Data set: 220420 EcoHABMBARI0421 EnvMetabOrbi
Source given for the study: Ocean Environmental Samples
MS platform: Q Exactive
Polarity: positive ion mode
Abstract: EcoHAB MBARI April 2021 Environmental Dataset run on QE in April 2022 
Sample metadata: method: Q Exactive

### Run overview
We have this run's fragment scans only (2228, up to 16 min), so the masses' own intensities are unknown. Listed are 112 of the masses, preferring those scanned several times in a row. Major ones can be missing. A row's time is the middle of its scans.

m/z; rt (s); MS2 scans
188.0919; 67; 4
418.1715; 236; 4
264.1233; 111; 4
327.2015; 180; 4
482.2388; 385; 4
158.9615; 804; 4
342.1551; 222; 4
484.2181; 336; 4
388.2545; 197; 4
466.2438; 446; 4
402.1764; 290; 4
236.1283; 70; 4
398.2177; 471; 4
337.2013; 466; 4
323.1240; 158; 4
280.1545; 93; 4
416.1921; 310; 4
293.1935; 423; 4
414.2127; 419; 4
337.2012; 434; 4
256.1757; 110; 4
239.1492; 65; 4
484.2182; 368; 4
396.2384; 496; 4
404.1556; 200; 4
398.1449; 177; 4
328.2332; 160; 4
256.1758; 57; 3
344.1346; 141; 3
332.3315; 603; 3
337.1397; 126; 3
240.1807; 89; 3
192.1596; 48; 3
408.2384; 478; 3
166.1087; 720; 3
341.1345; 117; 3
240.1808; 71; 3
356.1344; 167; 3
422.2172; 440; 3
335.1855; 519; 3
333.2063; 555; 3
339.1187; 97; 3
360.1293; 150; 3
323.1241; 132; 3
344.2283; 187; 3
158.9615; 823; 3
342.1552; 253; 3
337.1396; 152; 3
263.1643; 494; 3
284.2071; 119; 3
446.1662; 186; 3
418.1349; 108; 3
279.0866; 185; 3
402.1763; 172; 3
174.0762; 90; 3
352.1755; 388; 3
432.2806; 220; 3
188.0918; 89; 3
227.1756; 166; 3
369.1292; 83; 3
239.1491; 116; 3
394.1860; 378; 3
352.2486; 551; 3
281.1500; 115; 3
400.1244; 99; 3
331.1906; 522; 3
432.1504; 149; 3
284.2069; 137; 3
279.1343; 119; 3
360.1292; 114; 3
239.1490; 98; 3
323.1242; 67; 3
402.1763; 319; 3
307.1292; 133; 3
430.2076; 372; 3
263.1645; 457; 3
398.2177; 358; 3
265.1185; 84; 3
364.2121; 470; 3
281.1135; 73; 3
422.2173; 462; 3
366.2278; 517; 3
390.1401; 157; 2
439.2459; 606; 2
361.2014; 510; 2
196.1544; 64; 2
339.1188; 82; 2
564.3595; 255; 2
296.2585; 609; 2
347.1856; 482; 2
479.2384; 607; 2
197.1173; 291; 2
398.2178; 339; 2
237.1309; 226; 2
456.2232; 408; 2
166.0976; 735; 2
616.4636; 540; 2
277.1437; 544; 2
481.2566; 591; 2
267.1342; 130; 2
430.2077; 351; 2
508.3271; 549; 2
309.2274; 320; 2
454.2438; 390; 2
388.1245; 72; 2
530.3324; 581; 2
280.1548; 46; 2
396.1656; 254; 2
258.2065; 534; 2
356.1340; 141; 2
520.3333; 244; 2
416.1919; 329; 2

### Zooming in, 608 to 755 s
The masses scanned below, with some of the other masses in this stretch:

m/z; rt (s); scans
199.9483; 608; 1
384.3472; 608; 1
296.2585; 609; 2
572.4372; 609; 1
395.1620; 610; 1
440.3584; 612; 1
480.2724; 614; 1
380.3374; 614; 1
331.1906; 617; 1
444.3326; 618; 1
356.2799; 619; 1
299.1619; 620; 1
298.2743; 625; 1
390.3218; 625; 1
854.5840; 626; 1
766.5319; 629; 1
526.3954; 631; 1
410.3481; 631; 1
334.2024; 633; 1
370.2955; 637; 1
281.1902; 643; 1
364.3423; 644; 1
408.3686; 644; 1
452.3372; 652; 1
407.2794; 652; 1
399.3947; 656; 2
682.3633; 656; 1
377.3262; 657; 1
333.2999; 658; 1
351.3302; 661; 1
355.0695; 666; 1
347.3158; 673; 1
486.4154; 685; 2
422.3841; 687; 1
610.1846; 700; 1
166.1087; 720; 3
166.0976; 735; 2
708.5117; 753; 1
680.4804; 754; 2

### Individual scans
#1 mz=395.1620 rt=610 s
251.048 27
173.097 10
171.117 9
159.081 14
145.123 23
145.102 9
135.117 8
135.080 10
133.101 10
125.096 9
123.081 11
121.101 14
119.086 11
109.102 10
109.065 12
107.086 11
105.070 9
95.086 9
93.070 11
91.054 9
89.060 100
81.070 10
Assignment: Small ions: 145.123 C8H17O2+, 121.101 C9H13+, 119.086 C9H11+, 109.065 C7H9O+, 89.060 C4H9O2+. Ranked ion formulas (unconfirmed): C20H28O6P+, score 0.28. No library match.

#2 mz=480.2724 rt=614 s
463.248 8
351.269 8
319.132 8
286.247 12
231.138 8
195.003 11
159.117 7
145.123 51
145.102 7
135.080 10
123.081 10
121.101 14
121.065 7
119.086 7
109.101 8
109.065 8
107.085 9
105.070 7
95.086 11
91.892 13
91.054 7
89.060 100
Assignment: Ion formula probably C24H43KNO6+. This ion alone may not settle the call.

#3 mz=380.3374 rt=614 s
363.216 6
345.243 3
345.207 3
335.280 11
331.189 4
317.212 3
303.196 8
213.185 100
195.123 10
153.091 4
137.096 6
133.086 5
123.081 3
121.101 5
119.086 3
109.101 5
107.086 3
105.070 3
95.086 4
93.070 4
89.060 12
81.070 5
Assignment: Precursor loses C2H7N to 335.280. Fragments: 335.280 C18H39O5+, 195.123 C8H19O5+, 137.096 C9H13O+, 121.101 C9H13+, 109.101 C8H13+, 81.070 C6H9+. Ion formula C20H46NO5+; adduct and structure open. Some main peaks are unassigned, so the spectrum may be mixed.

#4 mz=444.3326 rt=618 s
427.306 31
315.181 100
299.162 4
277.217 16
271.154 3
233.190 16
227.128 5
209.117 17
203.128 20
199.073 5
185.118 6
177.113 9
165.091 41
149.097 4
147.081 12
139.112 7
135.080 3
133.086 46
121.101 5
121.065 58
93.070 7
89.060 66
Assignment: Precursor loses NH3 to 427.306. [M+NH4]+ of C24H42O6, probably CC(C)(C)CC(C)(C)c1ccc(OCCOCCOCCOCCOCCO)cc1.
Possible structures for C24H42O6 [M+NH4]+ (probability):
CC(C)(C)CC(C)(C)c1ccc(OCCOCCOCCOCCOCCO)cc1 (0.75)
something else (0.25)

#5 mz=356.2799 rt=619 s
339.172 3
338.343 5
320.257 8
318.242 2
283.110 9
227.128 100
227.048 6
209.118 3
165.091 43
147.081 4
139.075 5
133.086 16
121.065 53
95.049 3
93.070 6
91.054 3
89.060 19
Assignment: Tentatively CC(C)(C)CC(C)(C)c1ccc(OCCOCCOCCO)cc1 (C20H34O4, [M+NH4]+).
Possible structures for C20H34O4 [M+NH4]+ (probability):
CC(C)(C)CC(C)(C)c1ccc(OCCOCCOCCO)cc1 (0.63)
CCCCCC(C)(C)c1ccc(OCCOCCOCCO)cc1 (0.06)
something else (0.31)

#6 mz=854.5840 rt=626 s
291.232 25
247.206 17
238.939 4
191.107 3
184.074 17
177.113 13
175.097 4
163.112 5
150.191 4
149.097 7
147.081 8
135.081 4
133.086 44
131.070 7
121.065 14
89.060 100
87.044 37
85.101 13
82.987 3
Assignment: Tentatively CCCCCCCCCc1ccc(OCCOCCOCCOCCOCCOCCOCCOCCOCCOCCOCCOCCOCCOCCO)cc1 (C43H80O15, [M+NH4]+).
Possible structures for C43H80O15 [M+NH4]+ (probability):
CCCCCCCCCc1ccc(OCCOCCOCCOCCOCCOCCOCCOCCOCCOCCOCCOCCOCCOCCO)cc1 (0.53)
CCCCCCC(C)(C)c1ccc(OCCOCCOCCOCCOCCOCCOCCOCCOCCOCCOCCOCCOCCOCCO)cc1 (0.05)
something else (0.42)

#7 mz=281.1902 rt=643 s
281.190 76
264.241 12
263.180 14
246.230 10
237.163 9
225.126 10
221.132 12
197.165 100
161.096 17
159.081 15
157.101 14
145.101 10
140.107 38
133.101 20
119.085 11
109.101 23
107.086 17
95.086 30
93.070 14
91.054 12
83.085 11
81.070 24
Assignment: Precursor loses H2O to 263.180. Ion formula C20H25O+; adduct and structure open.

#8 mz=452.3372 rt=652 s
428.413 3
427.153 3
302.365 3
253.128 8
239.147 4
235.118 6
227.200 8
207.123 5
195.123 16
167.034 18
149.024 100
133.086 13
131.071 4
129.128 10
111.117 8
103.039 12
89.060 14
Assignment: Ion formula probably C26H46NO5+.

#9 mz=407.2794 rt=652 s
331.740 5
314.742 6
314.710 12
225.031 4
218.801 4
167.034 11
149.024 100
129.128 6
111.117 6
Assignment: Ion C24H39O5+, likely [M+H]+ of C24H38O5; structure open. Class: Benzene and substituted derivatives.
Possible structures for C24H38O5 [M+H]+ (probability):
CCCCC(CC)COC(=O)c1ccccc1C(=O)OCC(CC)CC(O)CC (0.05)
CCCCCCCCOC(=O)c1ccccc1C(=O)OCCCCCCCCO (in silico) (0.05)
something else (0.90)

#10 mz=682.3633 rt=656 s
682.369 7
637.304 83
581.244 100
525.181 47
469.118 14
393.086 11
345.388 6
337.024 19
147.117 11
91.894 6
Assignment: Precursor loses C2H7N to 637.304. Small ions: 147.117 C11H15+. Formula: undetermined. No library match.

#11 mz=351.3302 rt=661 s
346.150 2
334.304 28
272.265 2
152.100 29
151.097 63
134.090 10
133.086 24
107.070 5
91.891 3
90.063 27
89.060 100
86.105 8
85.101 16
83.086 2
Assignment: Precursor loses NH3 to 334.304. Small ions: 151.097 C6H15O4+, 133.086 C6H13O3+, 89.060 C4H9O2+, 85.101 C6H13+. Formula: undetermined. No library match.

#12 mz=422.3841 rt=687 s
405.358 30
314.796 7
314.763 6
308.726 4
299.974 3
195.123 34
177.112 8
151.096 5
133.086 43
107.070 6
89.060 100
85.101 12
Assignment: Precursor loses NH3 to 405.358. [M+NH4]+ of C23H48O5; a weak lead is 2-[2-[2-(2-pentadecoxyethoxy)ethoxy]ethoxy]ethanol, CCCCCCCCCCCCCCCOCCOCCOCCOCCO or something close to it.

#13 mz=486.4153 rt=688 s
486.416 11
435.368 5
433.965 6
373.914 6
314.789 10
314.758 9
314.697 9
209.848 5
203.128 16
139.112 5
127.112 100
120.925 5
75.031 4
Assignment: Ion formula C28H56NO5+; adduct and structure open. A better scan would help confirm this.

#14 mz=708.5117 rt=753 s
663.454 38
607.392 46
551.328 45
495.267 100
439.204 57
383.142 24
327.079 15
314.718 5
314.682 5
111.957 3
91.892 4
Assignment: Precursor loses C2H7N to 663.454. Ranked ion formulas (unconfirmed): C44H71NO4P+, score 0.15. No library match.

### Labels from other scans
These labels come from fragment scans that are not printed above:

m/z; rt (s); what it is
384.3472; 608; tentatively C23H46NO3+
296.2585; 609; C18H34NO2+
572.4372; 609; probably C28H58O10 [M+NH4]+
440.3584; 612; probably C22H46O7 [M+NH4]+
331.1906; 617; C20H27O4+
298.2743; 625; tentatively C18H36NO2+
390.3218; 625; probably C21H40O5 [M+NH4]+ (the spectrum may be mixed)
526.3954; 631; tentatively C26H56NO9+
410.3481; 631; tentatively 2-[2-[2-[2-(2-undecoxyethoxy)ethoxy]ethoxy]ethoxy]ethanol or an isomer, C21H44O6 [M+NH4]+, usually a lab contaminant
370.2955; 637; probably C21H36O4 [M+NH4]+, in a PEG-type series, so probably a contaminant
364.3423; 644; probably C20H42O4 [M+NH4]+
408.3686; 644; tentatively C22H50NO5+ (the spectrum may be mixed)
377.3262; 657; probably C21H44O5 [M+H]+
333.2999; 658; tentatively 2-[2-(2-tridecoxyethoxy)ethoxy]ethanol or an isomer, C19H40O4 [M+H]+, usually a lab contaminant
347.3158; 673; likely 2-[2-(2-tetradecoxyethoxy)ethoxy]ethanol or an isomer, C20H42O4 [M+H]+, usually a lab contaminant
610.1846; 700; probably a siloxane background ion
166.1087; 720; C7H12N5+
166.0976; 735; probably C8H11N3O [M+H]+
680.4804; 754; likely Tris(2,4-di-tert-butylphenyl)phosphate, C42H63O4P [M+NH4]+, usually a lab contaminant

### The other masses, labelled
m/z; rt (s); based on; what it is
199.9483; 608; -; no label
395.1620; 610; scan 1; no label
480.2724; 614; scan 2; tentatively C24H43KNO6+
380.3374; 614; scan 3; probably C20H46NO5+ (the spectrum may be mixed)
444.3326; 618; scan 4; likely CC(C)(C)CC(C)(C)c1ccc(OCCOCCOCCOCCOCCO)cc1, C24H42O6 [M+NH4]+, usually a lab contaminant
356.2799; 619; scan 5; tentatively CC(C)(C)CC(C)(C)c1ccc(OCCOCCOCCO)cc1, C20H34O4 [M+NH4]+, usually a lab contaminant
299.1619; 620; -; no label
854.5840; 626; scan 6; tentatively CCCCCCCCCc1ccc(OCCOCCOCCOCCOCCOCCOCCOCCOCCOCCOCCOCCOCCOCCO)cc1, C43H80O15 [M+NH4]+, usually a lab contaminant
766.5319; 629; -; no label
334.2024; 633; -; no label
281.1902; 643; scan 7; C20H25O+
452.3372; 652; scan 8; tentatively C26H46NO5+
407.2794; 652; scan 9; probably C24H38O5 [M+H]+
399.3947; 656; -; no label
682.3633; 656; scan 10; no label
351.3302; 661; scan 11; no label
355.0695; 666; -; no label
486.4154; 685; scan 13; probably C28H56NO5+
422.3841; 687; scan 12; tentatively 2-[2-[2-(2-pentadecoxyethoxy)ethoxy]ethoxy]ethanol or an isomer, C23H48O5 [M+NH4]+, usually a lab contaminant
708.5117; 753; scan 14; no label